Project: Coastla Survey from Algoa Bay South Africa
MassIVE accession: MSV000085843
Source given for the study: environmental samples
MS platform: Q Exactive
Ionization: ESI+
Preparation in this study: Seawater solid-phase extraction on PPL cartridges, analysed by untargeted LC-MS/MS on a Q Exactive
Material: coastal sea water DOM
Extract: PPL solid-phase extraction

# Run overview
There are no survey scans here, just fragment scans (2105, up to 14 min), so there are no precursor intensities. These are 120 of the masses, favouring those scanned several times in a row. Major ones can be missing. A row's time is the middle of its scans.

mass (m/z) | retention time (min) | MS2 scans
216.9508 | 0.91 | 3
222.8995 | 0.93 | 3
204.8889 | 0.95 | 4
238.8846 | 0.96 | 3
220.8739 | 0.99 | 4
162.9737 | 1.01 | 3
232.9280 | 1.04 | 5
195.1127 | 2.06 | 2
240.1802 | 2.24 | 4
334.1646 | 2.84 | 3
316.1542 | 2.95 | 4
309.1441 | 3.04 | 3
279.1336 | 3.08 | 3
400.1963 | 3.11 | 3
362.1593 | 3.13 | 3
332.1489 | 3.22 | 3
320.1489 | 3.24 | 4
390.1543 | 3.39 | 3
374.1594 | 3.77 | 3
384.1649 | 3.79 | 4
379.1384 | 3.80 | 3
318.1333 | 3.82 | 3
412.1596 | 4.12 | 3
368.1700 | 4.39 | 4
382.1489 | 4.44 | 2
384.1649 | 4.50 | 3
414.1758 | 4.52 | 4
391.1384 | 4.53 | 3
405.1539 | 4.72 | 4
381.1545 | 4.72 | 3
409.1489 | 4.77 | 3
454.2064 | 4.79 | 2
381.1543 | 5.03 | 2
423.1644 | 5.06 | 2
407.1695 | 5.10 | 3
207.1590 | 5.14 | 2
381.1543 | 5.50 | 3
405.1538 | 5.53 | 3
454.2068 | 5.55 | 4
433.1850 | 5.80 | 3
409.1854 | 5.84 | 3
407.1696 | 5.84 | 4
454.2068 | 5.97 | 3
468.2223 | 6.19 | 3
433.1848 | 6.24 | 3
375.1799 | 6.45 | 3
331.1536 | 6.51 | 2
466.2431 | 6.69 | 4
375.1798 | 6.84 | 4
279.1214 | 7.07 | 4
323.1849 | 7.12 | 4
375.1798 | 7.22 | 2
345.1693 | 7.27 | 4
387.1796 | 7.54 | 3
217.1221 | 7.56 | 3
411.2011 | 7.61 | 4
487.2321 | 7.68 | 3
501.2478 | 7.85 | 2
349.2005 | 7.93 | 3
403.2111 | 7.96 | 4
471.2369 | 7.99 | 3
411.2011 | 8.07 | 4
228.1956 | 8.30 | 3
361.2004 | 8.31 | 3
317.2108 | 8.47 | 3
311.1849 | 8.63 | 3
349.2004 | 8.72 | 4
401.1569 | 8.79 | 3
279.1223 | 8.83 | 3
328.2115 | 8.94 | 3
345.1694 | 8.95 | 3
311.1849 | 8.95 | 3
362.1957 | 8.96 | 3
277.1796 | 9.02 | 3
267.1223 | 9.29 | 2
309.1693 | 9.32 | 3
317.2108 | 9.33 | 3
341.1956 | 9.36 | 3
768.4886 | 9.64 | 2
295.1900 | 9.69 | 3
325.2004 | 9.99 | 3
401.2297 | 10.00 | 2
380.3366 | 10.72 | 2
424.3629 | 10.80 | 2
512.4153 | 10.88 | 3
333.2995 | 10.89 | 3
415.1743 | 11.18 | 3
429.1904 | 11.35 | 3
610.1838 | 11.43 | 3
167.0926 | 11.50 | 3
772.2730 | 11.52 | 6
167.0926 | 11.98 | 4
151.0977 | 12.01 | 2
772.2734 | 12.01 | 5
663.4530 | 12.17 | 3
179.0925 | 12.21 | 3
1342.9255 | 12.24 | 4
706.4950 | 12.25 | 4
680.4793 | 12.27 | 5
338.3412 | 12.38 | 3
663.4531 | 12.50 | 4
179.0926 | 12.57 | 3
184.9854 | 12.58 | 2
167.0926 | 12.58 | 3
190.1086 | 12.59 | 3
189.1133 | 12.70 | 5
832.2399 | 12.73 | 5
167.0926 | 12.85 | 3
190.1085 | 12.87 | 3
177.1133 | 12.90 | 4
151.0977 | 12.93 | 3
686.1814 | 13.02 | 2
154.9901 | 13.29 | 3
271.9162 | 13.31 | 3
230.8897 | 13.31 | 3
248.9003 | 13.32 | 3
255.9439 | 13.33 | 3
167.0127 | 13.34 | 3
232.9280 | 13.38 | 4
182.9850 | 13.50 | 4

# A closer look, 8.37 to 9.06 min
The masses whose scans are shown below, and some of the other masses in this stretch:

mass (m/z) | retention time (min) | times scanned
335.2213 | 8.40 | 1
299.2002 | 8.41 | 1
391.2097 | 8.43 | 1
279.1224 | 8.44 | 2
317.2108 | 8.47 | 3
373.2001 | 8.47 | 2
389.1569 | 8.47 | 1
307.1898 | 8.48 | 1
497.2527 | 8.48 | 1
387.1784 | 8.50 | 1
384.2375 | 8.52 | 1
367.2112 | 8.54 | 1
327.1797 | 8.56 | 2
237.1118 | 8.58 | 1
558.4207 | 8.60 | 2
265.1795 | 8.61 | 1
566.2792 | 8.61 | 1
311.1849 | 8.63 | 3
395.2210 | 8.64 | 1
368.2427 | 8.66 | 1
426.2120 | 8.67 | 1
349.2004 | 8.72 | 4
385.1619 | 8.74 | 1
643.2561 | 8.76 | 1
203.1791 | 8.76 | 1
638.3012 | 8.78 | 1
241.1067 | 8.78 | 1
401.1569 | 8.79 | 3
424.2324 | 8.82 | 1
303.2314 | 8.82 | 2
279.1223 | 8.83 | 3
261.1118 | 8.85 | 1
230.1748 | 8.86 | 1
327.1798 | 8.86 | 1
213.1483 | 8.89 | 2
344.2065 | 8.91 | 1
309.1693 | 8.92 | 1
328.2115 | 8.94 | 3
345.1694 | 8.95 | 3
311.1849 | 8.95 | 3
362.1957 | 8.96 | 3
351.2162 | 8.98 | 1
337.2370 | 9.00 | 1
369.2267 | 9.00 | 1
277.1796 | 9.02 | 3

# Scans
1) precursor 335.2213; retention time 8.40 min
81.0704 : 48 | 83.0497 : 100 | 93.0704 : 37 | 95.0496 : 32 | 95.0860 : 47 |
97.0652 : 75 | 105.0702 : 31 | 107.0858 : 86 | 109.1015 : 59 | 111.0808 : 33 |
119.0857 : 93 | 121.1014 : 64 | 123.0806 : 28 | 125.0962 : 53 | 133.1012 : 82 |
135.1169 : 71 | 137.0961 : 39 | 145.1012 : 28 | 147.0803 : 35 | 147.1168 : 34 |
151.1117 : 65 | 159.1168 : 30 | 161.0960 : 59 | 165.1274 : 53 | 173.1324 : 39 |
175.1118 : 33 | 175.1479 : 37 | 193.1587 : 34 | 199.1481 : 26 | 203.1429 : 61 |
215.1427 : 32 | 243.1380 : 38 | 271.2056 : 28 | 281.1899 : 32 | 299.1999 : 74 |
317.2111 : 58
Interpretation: Likely formula C20H30O4 ([M+H]+, ion C20H31O4+).
Peaks: 81.0704: C6H9+; 83.0497: C5H7O+; 93.0704: C7H9+; 95.0496: C6H7O+; 95.0860: C7H11+; 97.0652: C6H9O+; 105.0702: C8H9+; 107.0858: C8H11+; 109.1015: C8H13+; 111.0808: C7H11O+; 119.0857: C9H11+; 121.1014: C9H13+; 123.0806: C8H11O+; 125.0962: C8H13O+; 133.1012: C10H13+; 135.1169: C10H15+; 137.0961: C9H13O+ loss of C11H18O3; 145.1012: C11H13+ loss of C9H18O4; 147.0803: C10H11O+ loss of C10H20O3; 147.1168: C11H15+ loss of C9H16O4; 151.1117: C10H15O+ loss of C10H16O3; 159.1168: C12H15+ loss of C8H16O4; 161.0960: C11H13O+ loss of C9H18O3; 165.1274: C11H17O+ loss of C9H14O3; 173.1324: C13H17+ loss of C7H14O4; 175.1118: C12H15O+ loss of C8H16O3; 175.1479: C13H19+ loss of C7H12O4; 193.1587: C13H21O+ loss of C7H10O3; 199.1481: C15H19+ loss of C5H12O4; 203.1429: C14H19O+ loss of C6H12O3; 215.1427: C15H19O+ loss of C5H12O3; 271.2056: C19H27O+ loss of CH2O2 + H2O; 281.1899: C20H25O+ loss of 3 H2O; 317.2111: C20H29O3+ loss of H2O

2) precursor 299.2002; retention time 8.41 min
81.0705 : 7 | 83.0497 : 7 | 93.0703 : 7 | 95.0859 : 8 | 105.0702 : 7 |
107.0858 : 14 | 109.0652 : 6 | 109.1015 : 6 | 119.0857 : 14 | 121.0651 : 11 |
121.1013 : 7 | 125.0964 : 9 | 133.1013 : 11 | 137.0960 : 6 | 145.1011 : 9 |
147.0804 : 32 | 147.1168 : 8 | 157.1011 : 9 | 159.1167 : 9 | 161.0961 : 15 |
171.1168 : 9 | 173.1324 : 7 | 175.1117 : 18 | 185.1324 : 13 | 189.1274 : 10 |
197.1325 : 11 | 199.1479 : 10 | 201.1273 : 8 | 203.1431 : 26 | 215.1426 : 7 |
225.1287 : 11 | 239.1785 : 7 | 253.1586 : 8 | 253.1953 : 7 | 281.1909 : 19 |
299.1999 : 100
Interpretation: Elutes with scan 1, and together they fit one molecule, C20H30O4, as [M+H]+ there and [M+H-2H2O]+ here. The ion is then C20H27O2+.
Peaks: 81.0705: C6H9+; 83.0497: C5H7O+; 93.0703: C7H9+; 95.0859: C7H11+; 105.0702: C8H9+ loss of C12H18O2; 107.0858: C8H11+ loss of C12H16O2; 109.0652: C7H9O+ loss of C13H18O; 109.1015: C8H13+ loss of C12H14O2; 119.0857: C9H11+ loss of C11H16O2; 121.0651: C8H9O+ loss of C12H18O; 121.1013: C9H13+ loss of C11H14O2; 125.0964: C8H13O+ loss of C12H14O; 133.1013: C10H13+ loss of C10H14O2; 137.0960: C9H13O+ loss of C11H14O; 145.1011: C11H13+ loss of C9H14O2; 147.0804: C10H11O+ loss of C10H16O; 147.1168: C11H15+ loss of C9H12O2; 157.1011: C12H13+ loss of C8H14O2; 159.1167: C12H15+ loss of C8H12O2; 161.0961: C11H13O+ loss of C9H14O; 171.1168: C13H15+ loss of C7H12O2; 173.1324: C13H17+ loss of C7H10O2; 175.1117: C12H15O+ loss of C8H12O; 185.1324: C14H17+ loss of C6H10O2; 189.1274: C13H17O+ loss of C7H10O; 197.1325: C15H17+ loss of C5H10O2; 199.1479: C15H19+ loss of C5H8O2; 201.1273: C14H17O+ loss of C6H10O; 203.1431: C14H19O+ loss of C6H8O; 215.1426: C15H19O+ loss of C5H8O; 225.1287: C16H17O+ loss of C4H10O; 253.1586: C18H21O+ loss of C2H6O; 253.1953: C19H25+ loss of CH2O2; 281.1909: C20H25O+ loss of H2O; 299.1999: precursor

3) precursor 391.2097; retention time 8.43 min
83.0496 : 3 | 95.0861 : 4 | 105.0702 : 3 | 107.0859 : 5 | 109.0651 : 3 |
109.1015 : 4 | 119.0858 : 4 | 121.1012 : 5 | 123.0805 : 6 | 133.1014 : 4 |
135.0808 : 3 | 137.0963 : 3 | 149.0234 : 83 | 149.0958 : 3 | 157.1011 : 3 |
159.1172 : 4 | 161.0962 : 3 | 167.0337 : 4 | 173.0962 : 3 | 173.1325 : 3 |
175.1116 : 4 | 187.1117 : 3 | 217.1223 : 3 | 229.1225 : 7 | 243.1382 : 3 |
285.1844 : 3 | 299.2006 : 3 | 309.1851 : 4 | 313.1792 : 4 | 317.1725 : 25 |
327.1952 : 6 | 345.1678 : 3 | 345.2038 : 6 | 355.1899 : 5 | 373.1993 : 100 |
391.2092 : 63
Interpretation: Likely formula C20H32O6 ([M+Na]+, ion C20H32NaO6+).
Peaks: 95.0861: C7H11+; 107.0859: C8H11+; 119.0858: C9H11+; 121.1012: C9H13+; 123.0805: C8H11O+; 149.0234: C8H5O3+; 317.1725: C17H26NaO4+ loss of C3H6O2; 345.2038: C19H30NaO4+ loss of CH2O2; 373.1993: C20H30NaO5+ loss of H2O; 391.2092: precursor

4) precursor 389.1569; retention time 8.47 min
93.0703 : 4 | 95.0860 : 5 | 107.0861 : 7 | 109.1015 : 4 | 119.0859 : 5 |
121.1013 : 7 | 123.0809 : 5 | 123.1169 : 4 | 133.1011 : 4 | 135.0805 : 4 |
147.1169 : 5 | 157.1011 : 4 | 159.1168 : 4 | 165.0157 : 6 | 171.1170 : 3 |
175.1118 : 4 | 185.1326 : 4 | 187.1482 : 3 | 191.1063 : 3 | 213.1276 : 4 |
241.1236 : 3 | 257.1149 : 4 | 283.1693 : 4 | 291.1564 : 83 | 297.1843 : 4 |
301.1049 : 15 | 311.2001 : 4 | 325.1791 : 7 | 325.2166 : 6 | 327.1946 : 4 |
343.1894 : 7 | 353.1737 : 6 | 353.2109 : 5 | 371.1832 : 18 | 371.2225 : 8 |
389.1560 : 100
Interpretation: Likely formula C19H26O7 ([M+Na]+, ion C19H26NaO7+).
Peaks: 93.0703: C7H9+; 95.0860: C7H11+; 107.0861: C8H11+; 109.1015: C8H13+; 119.0859: C9H11+; 121.1013: C9H13+; 123.0809: C8H11O+; 123.1169: C9H15+; 133.1011: C10H13+; 147.1169: C11H15+; 157.1011: C12H13+; 159.1168: C12H15+; 165.0157: C6H6NaO4+; 171.1170: C13H15+; 175.1118: C12H15O+; 185.1326: C14H17+; 187.1482: C14H19+; 191.1063: C12H15O2+ loss of C7H11NaO5; 213.1276: C15H17O+ loss of C4H9NaO6; 241.1236: C16H17O2+; 257.1149: C14H18NaO3+ loss of C5H8O4; 291.1564: C15H24NaO4+ loss of C4H2O3; 301.1049: C15H18NaO5+ loss of C4H8O2; 389.1560: precursor
Structure candidates for C19H26O7 [M+Na]+, most likely first: 0.34 Diacetoxyscirpenol, CC(=O)OCC12CCC(C)=CC1OC1C(O)C(OC(C)=O)C2(C)C12CO2; 0.66 something else

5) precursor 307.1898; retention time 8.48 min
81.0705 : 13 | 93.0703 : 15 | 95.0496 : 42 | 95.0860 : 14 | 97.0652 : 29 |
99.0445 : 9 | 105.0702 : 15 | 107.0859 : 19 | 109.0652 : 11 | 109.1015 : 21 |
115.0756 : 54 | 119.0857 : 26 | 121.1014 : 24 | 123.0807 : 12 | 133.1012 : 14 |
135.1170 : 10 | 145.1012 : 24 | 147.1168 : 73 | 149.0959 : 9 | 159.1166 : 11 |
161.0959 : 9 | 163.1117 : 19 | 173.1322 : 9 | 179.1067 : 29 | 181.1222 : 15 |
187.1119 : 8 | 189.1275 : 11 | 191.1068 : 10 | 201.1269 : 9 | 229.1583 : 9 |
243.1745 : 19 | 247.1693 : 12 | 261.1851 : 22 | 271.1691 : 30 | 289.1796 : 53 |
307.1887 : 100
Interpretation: Level 3: related to the [M+H-H2O]+ ion of artemisinin, CC1CCC2C(C)C(=O)OC3OC4(C)CCC1C32OO4, with +C3H6 (+42.0470 Da). That gives C18H27O4+. The link is tentative.
Peaks: 81.0705: C6H9+; 93.0703: C7H9+; 95.0496: C6H7O+; 95.0860: C7H11+; 97.0652: C6H9O+; 105.0702: C8H9+; 107.0859: C8H11+; 109.0652: C7H9O+ loss of C11H18O3; 109.1015: C8H13+ loss of C10H14O4; 119.0857: C9H11+ loss of C9H16O4; 121.1014: C9H13+ loss of C9H14O4; 123.0807: C8H11O+ loss of C10H16O3; 133.1012: C10H13+ loss of C8H14O4; 135.1170: C10H15+ loss of C8H12O4; 145.1012: C11H13+ loss of C7H14O4; 147.1168: C11H15+ loss of C7H12O4; 149.0959: C10H13O+ loss of C8H14O3; 159.1166: C12H15+ loss of C6H12O4; 161.0959: C11H13O+ loss of C7H14O3; 163.1117: C11H15O+ loss of C7H12O3; 173.1322: C13H17+ loss of C5H10O4; 179.1067: C11H15O2+ loss of C7H12O2; 187.1119: C13H15O+ loss of C5H12O3; 189.1275: C13H17O+ loss of C5H10O3; 191.1068: C12H15O2+ loss of C6H12O2; 201.1269: C14H17O+ loss of C4H10O3; 229.1583: C16H21O+ loss of C2H6O3; 243.1745: C17H23O+ loss of CH2O2 + H2O; 247.1693: C16H23O2+ loss of C2H4O2; 261.1851: C17H25O2+ loss of CH2O2; 271.1691: C18H23O2+ loss of 2 H2O; 289.1796: C18H25O3+ loss of H2O; 307.1887: precursor

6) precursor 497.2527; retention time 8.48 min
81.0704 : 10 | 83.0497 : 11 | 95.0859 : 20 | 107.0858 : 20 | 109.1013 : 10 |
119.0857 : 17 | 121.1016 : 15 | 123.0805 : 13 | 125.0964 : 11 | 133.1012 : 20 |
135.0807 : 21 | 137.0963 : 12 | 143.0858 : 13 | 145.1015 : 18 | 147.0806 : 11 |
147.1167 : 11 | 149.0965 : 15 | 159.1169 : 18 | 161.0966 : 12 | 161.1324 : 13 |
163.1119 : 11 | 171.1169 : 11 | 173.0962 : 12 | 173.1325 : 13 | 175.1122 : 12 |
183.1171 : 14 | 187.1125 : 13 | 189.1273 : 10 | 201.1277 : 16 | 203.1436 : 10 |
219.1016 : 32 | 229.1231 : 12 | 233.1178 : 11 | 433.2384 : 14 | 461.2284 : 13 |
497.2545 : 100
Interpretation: Ion formula probably C29H37O7+.
Peaks: 81.0704: C6H9+; 83.0497: C5H7O+; 95.0859: C7H11+; 107.0858: C8H11+; 109.1013: C8H13+; 119.0857: C9H11+; 121.1016: C9H13+; 123.0805: C8H11O+; 125.0964: C8H13O+; 133.1012: C10H13+; 137.0963: C9H13O+; 143.0858: C11H11+; 145.1015: C11H13+; 147.0806: C10H11O+; 147.1167: C11H15+; 149.0965: C10H13O+; 159.1169: C12H15+; 161.0966: C11H13O+; 161.1324: C12H17+; 163.1119: C11H15O+; 171.1169: C13H15+; 173.0962: C12H13O+; 173.1325: C13H17+; 175.1122: C12H15O+; 183.1171: C14H15+; 187.1125: C13H15O+; 189.1273: C13H17O+; 201.1277: C14H17O+; 203.1436: C14H19O+; 219.1016: C13H15O3+; 229.1231: C15H17O2+; 233.1178: C14H17O3+; 433.2384: C28H33O4+ loss of CH2O2 + H2O; 497.2545: precursor

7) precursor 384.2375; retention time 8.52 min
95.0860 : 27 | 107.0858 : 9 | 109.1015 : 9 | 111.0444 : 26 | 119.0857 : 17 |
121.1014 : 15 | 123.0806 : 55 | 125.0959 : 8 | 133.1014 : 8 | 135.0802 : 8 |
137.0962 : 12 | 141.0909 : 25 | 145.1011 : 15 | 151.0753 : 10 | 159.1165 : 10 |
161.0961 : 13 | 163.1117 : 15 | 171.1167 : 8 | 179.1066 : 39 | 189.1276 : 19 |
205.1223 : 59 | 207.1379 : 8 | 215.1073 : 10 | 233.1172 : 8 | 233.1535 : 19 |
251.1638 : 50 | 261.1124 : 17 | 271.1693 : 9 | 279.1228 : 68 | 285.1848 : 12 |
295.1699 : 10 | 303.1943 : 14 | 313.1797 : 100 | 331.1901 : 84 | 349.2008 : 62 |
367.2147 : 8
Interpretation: Likely formula C20H30O6 ([M+NH4]+, ion C20H34NO6+).
Peaks: 95.0860: C7H11+; 107.0858: C8H11+; 109.1015: C8H13+; 111.0444: C6H7O2+; 119.0857: C9H11+; 121.1014: C9H13+; 123.0806: C8H11O+; 125.0959: C8H13O+; 133.1014: C10H13+; 137.0962: C9H13O+; 141.0909: C8H13O2+; 145.1011: C11H13+; 151.0753: C9H11O2+; 159.1165: C12H15+; 161.0961: C11H13O+; 163.1117: C11H15O+; 171.1167: C13H15+; 179.1066: C11H15O2+; 189.1276: C13H17O+ loss of C7H17NO5; 205.1223: C13H17O2+ loss of C7H17NO4; 207.1379: C13H19O2+ loss of C7H15NO4; 233.1535: C15H21O2+ loss of C5H13NO4; 251.1638: C15H23O3+ loss of C5H11NO3; 271.1693: C18H23O2+; 285.1848: C19H25O2+; 295.1699: C20H23O2+; 313.1797: C20H25O3+; 331.1901: C20H27O4+ loss of 2 H2O + NH3; 349.2008: C20H29O5+ loss of H2O + NH3

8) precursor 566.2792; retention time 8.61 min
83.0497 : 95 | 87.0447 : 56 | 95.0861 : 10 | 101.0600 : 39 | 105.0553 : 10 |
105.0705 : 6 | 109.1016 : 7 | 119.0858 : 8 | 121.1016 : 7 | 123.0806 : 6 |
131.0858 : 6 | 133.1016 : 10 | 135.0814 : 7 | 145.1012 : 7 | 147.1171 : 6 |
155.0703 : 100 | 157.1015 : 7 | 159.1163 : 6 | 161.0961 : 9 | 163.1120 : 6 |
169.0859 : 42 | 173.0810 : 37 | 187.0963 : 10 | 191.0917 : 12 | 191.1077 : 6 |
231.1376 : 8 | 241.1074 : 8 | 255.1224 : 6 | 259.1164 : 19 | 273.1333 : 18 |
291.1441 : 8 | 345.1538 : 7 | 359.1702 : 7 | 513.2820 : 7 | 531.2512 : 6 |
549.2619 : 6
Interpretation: Likely formula C25H40O13 ([M+NH4]+, ion C25H44NO13+).
Peaks: 83.0497: C5H7O+; 87.0447: C4H7O2+; 95.0861: C7H11+; 101.0600: C5H9O2+; 105.0553: C4H9O3+; 105.0705: C8H9+; 109.1016: C8H13+; 119.0858: C9H11+; 121.1016: C9H13+; 123.0806: C8H11O+; 131.0858: C10H11+; 133.1016: C10H13+; 145.1012: C11H13+; 147.1171: C11H15+; 155.0703: C8H11O3+; 157.1015: C12H13+; 159.1163: C12H15+; 161.0961: C11H13O+; 163.1120: C11H15O+; 169.0859: C9H13O3+; 173.0810: C8H13O4+; 187.0963: C9H15O4+; 191.0917: C8H15O5+; 191.1077: C12H15O2+; 231.1376: C15H19O2+; 241.1074: C12H17O5+; 255.1224: C13H19O5+; 273.1333: C13H21O6+; 291.1441: C13H23O7+; 359.1702: C17H27O8+

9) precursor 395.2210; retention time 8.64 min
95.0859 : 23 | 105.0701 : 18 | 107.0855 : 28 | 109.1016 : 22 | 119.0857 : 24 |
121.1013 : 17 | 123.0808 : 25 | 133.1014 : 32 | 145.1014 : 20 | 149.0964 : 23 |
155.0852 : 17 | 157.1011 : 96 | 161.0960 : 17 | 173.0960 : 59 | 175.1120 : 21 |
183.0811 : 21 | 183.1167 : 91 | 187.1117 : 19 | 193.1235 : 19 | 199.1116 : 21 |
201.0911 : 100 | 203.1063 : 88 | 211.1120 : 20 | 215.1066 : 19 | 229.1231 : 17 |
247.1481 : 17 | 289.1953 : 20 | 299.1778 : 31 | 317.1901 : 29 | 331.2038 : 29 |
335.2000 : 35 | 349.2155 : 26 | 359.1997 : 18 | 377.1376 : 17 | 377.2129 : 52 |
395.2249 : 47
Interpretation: Ion formula C25H31O4+; adduct and structure open.
Peaks: 95.0859: C7H11+; 105.0701: C8H9+; 107.0855: C8H11+; 109.1016: C8H13+; 119.0857: C9H11+; 121.1013: C9H13+; 123.0808: C8H11O+; 133.1014: C10H13+; 145.1014: C11H13+; 149.0964: C10H13O+; 155.0852: C12H11+; 157.1011: C12H13+; 161.0960: C11H13O+; 173.0960: C12H13O+; 175.1120: C12H15O+; 183.0811: C13H11O+; 183.1167: C14H15+; 187.1117: C13H15O+; 193.1235: C12H17O2+; 199.1116: C14H15O+ loss of C11H16O3; 201.0911: C13H13O2+ loss of C12H18O2; 203.1063: C13H15O2+ loss of C12H16O2; 211.1120: C15H15O+ loss of C10H16O3; 215.1066: C14H15O2+ loss of C11H16O2; 229.1231: C15H17O2+ loss of C10H14O2; 247.1481: C19H19+ loss of C6H12O4; 289.1953: C22H25+ loss of C3H6O4; 317.1901: C23H25O+ loss of C2H6O3; 335.2000: C23H27O2+ loss of C2H4O2; 377.2129: C25H29O3+ loss of H2O; 395.2249: precursor

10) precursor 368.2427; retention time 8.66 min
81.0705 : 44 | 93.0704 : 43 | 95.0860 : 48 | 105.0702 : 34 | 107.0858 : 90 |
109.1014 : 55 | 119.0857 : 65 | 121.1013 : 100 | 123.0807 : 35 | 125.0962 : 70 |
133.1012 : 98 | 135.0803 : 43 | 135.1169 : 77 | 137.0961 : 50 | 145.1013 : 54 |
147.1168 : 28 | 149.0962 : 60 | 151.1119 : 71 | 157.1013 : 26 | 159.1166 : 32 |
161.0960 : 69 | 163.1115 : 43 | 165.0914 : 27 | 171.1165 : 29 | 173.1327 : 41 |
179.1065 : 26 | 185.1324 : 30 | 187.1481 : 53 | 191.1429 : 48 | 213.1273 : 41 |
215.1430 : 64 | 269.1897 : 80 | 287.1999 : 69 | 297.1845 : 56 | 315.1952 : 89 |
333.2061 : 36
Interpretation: Likely formula C20H30O5 ([M+NH4]+, ion C20H34NO5+).
Peaks: 81.0705: C6H9+; 93.0704: C7H9+; 95.0860: C7H11+; 105.0702: C8H9+; 107.0858: C8H11+; 109.1014: C8H13+; 119.0857: C9H11+; 121.1013: C9H13+; 123.0807: C8H11O+; 125.0962: C8H13O+; 133.1012: C10H13+; 135.1169: C10H15+; 137.0961: C9H13O+; 145.1013: C11H13+; 147.1168: C11H15+; 149.0962: C10H13O+; 151.1119: C10H15O+; 157.1013: C12H13+; 159.1166: C12H15+; 161.0960: C11H13O+; 163.1115: C11H15O+; 165.0914: C10H13O2+; 171.1165: C13H15+; 173.1327: C13H17+ loss of C7H17NO5; 179.1065: C11H15O2+ loss of C9H19NO3; 185.1324: C14H17+; 187.1481: C14H19+ loss of C6H15NO5; 191.1429: C13H19O+ loss of C7H15NO4; 269.1897: C19H25O+; 297.1845: C20H25O2+; 315.1952: C20H27O3+ loss of 2 H2O + NH3; 333.2061: C20H29O4+ loss of H2O + NH3

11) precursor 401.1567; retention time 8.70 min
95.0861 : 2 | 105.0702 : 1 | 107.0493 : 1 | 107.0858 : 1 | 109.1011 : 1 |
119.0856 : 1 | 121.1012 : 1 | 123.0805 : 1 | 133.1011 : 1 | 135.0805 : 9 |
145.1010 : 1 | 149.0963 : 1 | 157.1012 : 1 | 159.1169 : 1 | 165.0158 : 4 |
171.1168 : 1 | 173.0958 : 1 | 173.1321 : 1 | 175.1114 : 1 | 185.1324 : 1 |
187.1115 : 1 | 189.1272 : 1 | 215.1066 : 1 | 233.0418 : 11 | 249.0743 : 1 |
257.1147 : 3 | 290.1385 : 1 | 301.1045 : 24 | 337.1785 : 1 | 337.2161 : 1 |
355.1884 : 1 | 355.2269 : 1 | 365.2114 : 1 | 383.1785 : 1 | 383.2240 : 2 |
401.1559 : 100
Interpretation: Likely formula C20H26O7 ([M+Na]+, ion C20H26NaO7+).
Peaks: 95.0861: C7H11+; 105.0702: C8H9+; 107.0493: C7H7O+; 107.0858: C8H11+; 109.1011: C8H13+; 119.0856: C9H11+; 133.1011: C10H13+; 145.1010: C11H13+; 149.0963: C10H13O+; 159.1169: C12H15+; 165.0158: C6H6NaO4+; 171.1168: C13H15+; 173.1321: C13H17+; 189.1272: C13H17O+; 215.1066: C14H15O2+ loss of C6H11NaO5; 233.0418: C10H10NaO5+ loss of C10H16O2; 249.0743: C11H14NaO5+ loss of C9H12O2; 257.1147: C14H18NaO3+ loss of C6H8O4; 301.1045: C15H18NaO5+ loss of C5H8O2; 401.1559: precursor

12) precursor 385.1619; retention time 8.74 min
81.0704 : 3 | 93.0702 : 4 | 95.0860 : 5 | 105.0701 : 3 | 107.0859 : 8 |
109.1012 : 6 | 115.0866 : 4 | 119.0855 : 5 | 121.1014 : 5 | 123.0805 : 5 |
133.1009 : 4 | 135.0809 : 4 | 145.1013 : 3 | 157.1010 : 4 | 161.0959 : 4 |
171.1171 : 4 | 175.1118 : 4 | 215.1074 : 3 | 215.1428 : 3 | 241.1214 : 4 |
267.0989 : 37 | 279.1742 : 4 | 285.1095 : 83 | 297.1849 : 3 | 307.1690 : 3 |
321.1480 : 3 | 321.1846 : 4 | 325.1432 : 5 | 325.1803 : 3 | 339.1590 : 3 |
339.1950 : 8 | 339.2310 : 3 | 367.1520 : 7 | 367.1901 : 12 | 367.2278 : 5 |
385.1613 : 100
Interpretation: Likely formula C20H26O6 ([M+Na]+, ion C20H26NaO6+).
Peaks: 81.0704: C6H9+; 93.0702: C7H9+; 95.0860: C7H11+; 107.0859: C8H11+; 109.1012: C8H13+; 119.0855: C9H11+; 121.1014: C9H13+; 123.0805: C8H11O+; 133.1009: C10H13+; 157.1010: C12H13+; 161.0959: C11H13O+; 171.1171: C13H15+; 175.1118: C12H15O+; 267.0989: C15H16NaO3+ loss of C5H10O3; 285.1095: C15H18NaO4+ loss of C5H8O2; 325.1432: C20H21O4+; 367.1520: C20H24NaO5+ loss of H2O; 385.1613: precursor

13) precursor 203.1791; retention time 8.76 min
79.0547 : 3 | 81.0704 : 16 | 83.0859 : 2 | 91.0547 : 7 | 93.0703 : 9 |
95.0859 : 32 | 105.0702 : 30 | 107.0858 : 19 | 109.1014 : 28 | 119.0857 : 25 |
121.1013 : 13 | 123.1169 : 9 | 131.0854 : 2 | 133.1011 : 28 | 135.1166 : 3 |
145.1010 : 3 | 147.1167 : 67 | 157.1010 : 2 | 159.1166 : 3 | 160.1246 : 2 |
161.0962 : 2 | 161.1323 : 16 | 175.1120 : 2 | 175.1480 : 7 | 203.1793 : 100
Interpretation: Ion formula C15H23+; adduct and structure open.
Peaks: 79.0547: C6H7+ loss of C9H16; 81.0704: C6H9+ loss of C9H14; 91.0547: C7H7+ loss of C8H16; 93.0703: C7H9+ loss of C8H14; 95.0859: C7H11+ loss of C8H12; 105.0702: C8H9+ loss of C7H14; 107.0858: C8H11+ loss of C7H12; 109.1014: C8H13+ loss of C7H10; 119.0857: C9H11+ loss of C6H12; 121.1013: C9H13+ loss of C6H10; 123.1169: C9H15+ loss of C6H8; 133.1011: C10H13+ loss of C5H10; 145.1010: C11H13+ loss of C4H10; 147.1167: C11H15+ loss of C4H8; 159.1166: C12H15+ loss of C3H8; 161.1323: C12H17+ loss of C3H6; 175.1480: C13H19+ loss of C2H4; 203.1793: precursor

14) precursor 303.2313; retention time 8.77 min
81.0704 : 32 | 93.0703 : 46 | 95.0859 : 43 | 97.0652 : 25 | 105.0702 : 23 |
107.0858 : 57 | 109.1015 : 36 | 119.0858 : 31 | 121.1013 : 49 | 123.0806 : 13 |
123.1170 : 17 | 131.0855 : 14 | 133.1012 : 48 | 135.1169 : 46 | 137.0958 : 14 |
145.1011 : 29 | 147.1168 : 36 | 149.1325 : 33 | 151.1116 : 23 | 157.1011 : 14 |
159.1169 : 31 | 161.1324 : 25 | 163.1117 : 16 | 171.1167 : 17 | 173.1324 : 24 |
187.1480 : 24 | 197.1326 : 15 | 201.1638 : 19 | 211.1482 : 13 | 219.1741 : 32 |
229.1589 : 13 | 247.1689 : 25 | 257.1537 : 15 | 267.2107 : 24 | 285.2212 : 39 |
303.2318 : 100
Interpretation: Ion formula C20H31O2+; adduct and structure open.
Peaks: 81.0704: C6H9+; 93.0703: C7H9+; 95.0859: C7H11+; 97.0652: C6H9O+; 105.0702: C8H9+ loss of C12H22O2; 107.0858: C8H11+ loss of C12H20O2; 109.1015: C8H13+ loss of C12H18O2; 119.0858: C9H11+ loss of C11H20O2; 121.1013: C9H13+ loss of C11H18O2; 123.0806: C8H11O+ loss of C12H20O; 123.1170: C9H15+ loss of C11H16O2; 131.0855: C10H11+ loss of C10H20O2; 133.1012: C10H13+ loss of C10H18O2; 135.1169: C10H15+ loss of C10H16O2; 137.0958: C9H13O+ loss of C11H18O; 145.1011: C11H13+ loss of C9H18O2; 147.1168: C11H15+ loss of C9H16O2; 149.1325: C11H17+ loss of C9H14O2; 151.1116: C10H15O+ loss of C10H16O; 157.1011: C12H13+ loss of C8H18O2; 159.1169: C12H15+ loss of C8H16O2; 161.1324: C12H17+ loss of C8H14O2; 163.1117: C11H15O+ loss of C9H16O; 171.1167: C13H15+ loss of C7H16O2; 173.1324: C13H17+ loss of C7H14O2; 187.1480: C14H19+ loss of C6H12O2; 201.1638: C15H21+ loss of C5H10O2; 219.1741: C15H23O+ loss of C5H8O; 229.1589: C16H21O+ loss of C4H10O; 247.1689: C16H23O2+ loss of C4H8; 267.2107: C20H27+ loss of 2 H2O; 285.2212: C20H29O+ loss of H2O; 303.2318: precursor

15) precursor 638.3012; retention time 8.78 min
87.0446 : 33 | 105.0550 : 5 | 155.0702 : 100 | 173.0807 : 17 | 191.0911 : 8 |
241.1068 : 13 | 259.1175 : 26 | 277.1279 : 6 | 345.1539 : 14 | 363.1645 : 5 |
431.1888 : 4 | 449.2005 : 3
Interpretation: [M+NH4]+ of C28H44O15, probably CC(O)CC(=O)OC(C)CC(=O)OC(C)CC(=O)OC(C)CC(=O)OC(C)CC(=O)OC(C)CC(=O)OC(C)CC(=O)O.
Peaks: 87.0446: C4H7O2+; 105.0550: C4H9O3+; 155.0702: C8H11O3+; 173.0807: C8H13O4+; 191.0911: C8H15O5+; 241.1068: C12H17O5+; 259.1175: C12H19O6+; 277.1279: C12H21O7+; 345.1539: C16H25O8+; 363.1645: C16H27O9+
Structure candidates for C28H44O15 [M+NH4]+, most likely first: 0.75 CC(O)CC(=O)OC(C)CC(=O)OC(C)CC(=O)OC(C)CC(=O)OC(C)CC(=O)OC(C)CC(=O)OC(C)CC(=O)O; 0.25 something else

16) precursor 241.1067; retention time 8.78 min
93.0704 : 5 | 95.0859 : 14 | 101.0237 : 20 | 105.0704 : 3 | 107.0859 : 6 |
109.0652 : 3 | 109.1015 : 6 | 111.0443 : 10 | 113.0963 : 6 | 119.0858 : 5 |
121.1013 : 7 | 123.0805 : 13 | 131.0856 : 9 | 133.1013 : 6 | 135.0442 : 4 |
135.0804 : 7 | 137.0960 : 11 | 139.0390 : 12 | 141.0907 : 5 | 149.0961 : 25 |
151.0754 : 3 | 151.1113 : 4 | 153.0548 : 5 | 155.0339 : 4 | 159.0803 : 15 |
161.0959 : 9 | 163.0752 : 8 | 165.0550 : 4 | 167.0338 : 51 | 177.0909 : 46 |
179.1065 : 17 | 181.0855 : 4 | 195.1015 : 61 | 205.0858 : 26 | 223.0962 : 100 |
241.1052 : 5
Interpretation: Likely formula C12H16O5 ([M+H]+, ion C12H17O5+).
Peaks: 93.0704: C7H9+ loss of C5H8O5; 95.0859: C7H11+ loss of C5H6O5; 101.0237: C4H5O3+ loss of C8H12O2; 107.0859: C8H11+ loss of C4H6O5; 109.1015: C8H13+ loss of C4H4O5; 111.0443: C6H7O2+ loss of C6H10O3; 113.0963: C7H13O+ loss of C5H4O4; 119.0858: C9H11+ loss of C3H6O5; 121.1013: C9H13+ loss of C3H4O5; 123.0805: C8H11O+ loss of C4H6O4; 131.0856: C10H11+ loss of C2H6O5; 133.1013: C10H13+ loss of C2H4O5; 137.0960: C9H13O+ loss of C3H4O4; 139.0390: C7H7O3+ loss of C5H10O2; 141.0907: C8H13O2+ loss of C4H4O3; 149.0961: C10H13O+ loss of C2H4O4; 153.0548: C8H9O3+ loss of C4H8O2; 159.0803: C11H11O+; 161.0959: C11H13O+ loss of CH4O4; 163.0752: C10H11O2+ loss of C2H6O3; 165.0550: C9H9O3+ loss of C3H8O2; 167.0338: C8H7O4+ loss of C4H10O; 177.0909: C11H13O2+ loss of CH2O2 + H2O; 179.1065: C11H15O2+ loss of CH2O3; 181.0855: C10H13O3+ loss of C2H4O2; 195.1015: C11H15O3+ loss of CH2O2; 205.0858: C12H13O3+ loss of 2 H2O; 223.0962: C12H15O4+ loss of H2O; 241.1052: precursor

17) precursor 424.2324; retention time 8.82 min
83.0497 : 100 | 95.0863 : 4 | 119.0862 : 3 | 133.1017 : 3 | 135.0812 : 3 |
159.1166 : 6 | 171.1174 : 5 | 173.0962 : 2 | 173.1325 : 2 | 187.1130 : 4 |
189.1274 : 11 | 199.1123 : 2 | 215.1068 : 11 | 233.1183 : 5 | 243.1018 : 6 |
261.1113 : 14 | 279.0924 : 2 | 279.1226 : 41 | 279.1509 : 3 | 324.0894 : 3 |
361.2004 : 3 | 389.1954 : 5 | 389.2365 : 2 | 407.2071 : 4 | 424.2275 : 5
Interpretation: Likely formula C22H30O7 ([M+NH4]+, ion C22H34NO7+).
Peaks: 83.0497: C5H7O+; 159.1166: C12H15+; 171.1174: C13H15+; 189.1274: C13H17O+; 215.1068: C14H15O2+; 233.1183: C14H17O3+ loss of C8H17NO4; 279.1226: C15H19O5+ loss of C7H15NO2; 389.1954: C22H29O6+ loss of H2O + NH3; 407.2071: C22H31O7+ loss of NH3

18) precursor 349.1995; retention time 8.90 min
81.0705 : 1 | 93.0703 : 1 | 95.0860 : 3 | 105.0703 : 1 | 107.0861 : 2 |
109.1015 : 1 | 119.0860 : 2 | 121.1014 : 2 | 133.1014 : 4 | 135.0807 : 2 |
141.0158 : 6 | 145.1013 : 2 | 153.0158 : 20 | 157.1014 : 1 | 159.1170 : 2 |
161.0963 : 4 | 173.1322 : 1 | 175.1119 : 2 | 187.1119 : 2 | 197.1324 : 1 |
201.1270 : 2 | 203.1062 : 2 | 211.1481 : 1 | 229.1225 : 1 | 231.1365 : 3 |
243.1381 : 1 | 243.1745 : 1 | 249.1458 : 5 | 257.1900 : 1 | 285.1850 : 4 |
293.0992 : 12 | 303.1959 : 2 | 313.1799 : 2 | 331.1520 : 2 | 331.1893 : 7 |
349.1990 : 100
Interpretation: Losses from the precursor: H2O to 331.1893, 2 H2O to 313.1799, CH2O2 + H2O to 285.1850. Small ions: 173.1322 C13H17+, 159.1170 C12H15+, 157.1014 C12H13+, 145.1013 C11H13+, 133.1014 C10H13+, 121.1014 C9H13+, 119.0860 C9H11+, 109.1015 C8H13+, 107.0861 C8H11+, 105.0703 C8H9+, 95.0860 C7H11+, 93.0703 C7H9+, 81.0705 C6H9+. No confident formula. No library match.

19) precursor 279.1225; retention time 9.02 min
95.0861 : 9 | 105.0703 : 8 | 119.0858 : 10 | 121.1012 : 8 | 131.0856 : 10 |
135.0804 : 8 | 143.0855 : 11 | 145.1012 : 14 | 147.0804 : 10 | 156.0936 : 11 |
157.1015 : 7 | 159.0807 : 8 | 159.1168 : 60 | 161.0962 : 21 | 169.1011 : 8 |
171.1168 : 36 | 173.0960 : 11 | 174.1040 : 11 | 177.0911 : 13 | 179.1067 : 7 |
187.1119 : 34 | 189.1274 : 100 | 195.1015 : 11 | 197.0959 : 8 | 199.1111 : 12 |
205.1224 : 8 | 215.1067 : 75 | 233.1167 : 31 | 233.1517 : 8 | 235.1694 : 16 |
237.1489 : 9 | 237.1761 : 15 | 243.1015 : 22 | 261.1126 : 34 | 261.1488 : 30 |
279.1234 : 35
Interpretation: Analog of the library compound (CC1C(=O)OC2C1CCC1(C)C(=O)C(=O)C(O)C(C)C21); mass difference -2.0157, -H2. Ion C15H19O5+, neutral C15H18O5. The scaffold is a hypothesis.
Peaks: 105.0703: C8H9+ loss of C7H10O5; 119.0858: C9H11+ loss of C6H8O5; 121.1012: C9H13+ loss of C6H6O5; 131.0856: C10H11+ loss of C5H8O5; 143.0855: C11H11+ loss of C4H8O5; 145.1012: C11H13+ loss of C4H6O5; 147.0804: C10H11O+ loss of C5H8O4; 156.0936: C12H12+•; 157.1015: C12H13+ loss of C3H6O5; 159.0807: C11H11O+ loss of C4H8O4; 159.1168: C12H15+ loss of C3H4O5; 161.0962: C11H13O+ loss of C4H6O4; 169.1011: C13H13+ loss of C2H6O5; 171.1168: C13H15+ loss of C2H4O5; 173.0960: C12H13O+ loss of C3H6O4; 174.1040: C12H14O+•; 187.1119: C13H15O+ loss of C2H4O4; 189.1274: C13H17O+ loss of C2H2O4; 197.0959: C14H13O+; 199.1111: C14H15O+ loss of CH4O4; 205.1224: C13H17O2+ loss of C2H2O3; 215.1067: C14H15O2+ loss of CH2O2 + H2O; 233.1167: C14H17O3+ loss of CH2O2; 243.1015: C15H15O3+ loss of 2 H2O; 261.1126: C15H17O4+ loss of H2O; 279.1234: precursor

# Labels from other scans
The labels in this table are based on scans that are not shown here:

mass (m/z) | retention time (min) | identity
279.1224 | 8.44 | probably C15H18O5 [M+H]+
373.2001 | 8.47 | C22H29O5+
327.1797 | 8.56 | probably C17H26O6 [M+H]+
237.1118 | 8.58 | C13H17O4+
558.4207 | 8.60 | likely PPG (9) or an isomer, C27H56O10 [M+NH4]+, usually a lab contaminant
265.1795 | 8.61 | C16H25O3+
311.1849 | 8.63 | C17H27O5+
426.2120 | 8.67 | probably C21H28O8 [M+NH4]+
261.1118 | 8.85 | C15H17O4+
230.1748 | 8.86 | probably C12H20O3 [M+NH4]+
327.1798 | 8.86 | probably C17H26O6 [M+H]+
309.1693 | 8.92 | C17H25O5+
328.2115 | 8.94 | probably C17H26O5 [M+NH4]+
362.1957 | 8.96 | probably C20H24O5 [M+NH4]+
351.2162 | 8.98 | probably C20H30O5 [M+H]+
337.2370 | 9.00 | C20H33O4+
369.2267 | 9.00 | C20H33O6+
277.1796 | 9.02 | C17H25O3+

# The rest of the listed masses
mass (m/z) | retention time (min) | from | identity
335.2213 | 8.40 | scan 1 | probably C20H30O4 [M+H]+
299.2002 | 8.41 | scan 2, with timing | probably [M+H-2H2O]+ of the molecule that gives 335.2213 (C20H30O4)
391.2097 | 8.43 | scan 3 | probably C20H32O6 [M+Na]+
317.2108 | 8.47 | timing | probably [M+H-H2O]+ of the molecule that gives 335.2213 (C20H30O4)
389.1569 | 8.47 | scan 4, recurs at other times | probably C19H26O7 [M+Na]+ (perhaps background, or a peak's tail)
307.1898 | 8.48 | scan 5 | C18H27O4+
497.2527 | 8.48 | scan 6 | tentatively C29H37O7+
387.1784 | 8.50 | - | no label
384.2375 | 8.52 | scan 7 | probably C20H30O6 [M+NH4]+
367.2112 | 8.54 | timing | probably [M+H]+ of the molecule that gives 384.2375 (C20H30O6)
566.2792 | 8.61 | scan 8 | probably C25H40O13 [M+NH4]+
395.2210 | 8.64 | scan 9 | C25H31O4+
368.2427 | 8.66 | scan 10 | probably C20H30O5 [M+NH4]+
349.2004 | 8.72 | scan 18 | no label
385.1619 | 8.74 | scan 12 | probably C20H26O6 [M+Na]+
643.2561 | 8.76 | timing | probably [M+Na]+ of the molecule that gives 638.3012 (C28H44O15), usually a lab contaminant
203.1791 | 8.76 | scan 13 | C15H23+
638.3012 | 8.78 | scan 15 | likely CC(O)CC(=O)OC(C)CC(=O)OC(C)CC(=O)OC(C)CC(=O)OC(C)CC(=O)OC(C)CC(=O)OC(C)CC(=O)O, C28H44O15 [M+NH4]+, usually a lab contaminant
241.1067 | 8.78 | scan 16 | probably C12H16O5 [M+H]+
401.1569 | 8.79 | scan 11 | probably C20H26O7 [M+Na]+
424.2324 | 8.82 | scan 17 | probably C22H30O7 [M+NH4]+
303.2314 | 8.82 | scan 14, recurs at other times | C20H31O2+ (perhaps background, or a peak's tail)
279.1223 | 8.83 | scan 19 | C15H19O5+
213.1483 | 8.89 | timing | probably [M+H]+ of the molecule that gives 230.1748 (C12H20O3)
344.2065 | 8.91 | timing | probably [M+NH4]+ of the molecule that gives 327.1798 (C17H26O6)
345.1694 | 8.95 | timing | probably [M+H]+ of the molecule that gives 362.1957 (C20H24O5)
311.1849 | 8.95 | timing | probably [M+H]+ of the molecule that gives 328.2115 (C17H26O5)

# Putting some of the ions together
- At 8.40 min, 3 masses probably come from one molecule, C20H30O4: 335.2213 [M+H]+, 317.2108 [M+H-H2O]+ and 299.2002 [M+H-2H2O]+.
- At 8.52 min, 2 masses probably come from one molecule, C20H30O6: 384.2375 [M+NH4]+ and 367.2112 [M+H]+.
- At 8.78 min, 2 masses probably come from one molecule, likely CC(O)CC(=O)OC(C)CC(=O)OC(C)CC(=O)OC(C)CC(=O)OC(C)CC(=O)OC(C)CC(=O)OC(C)CC(=O)O (C28H44O15), usually a lab contaminant: 638.3012 [M+NH4]+ and 643.2561 [M+Na]+.
- At 8.86 min, 2 masses probably come from one molecule, C12H20O3: 230.1748 [M+NH4]+ and 213.1483 [M+H]+.
- At 8.86 min, 2 masses probably come from one molecule, C17H26O6: 327.1798 [M+H]+ and 344.2065 [M+NH4]+.
- At 8.94 min, 2 masses probably come from one molecule, C17H26O5: 328.2115 [M+NH4]+ and 311.1849 [M+H]+.
- At 8.96 min, 2 masses probably come from one molecule, C20H24O5: 362.1957 [M+NH4]+ and 345.1694 [M+H]+.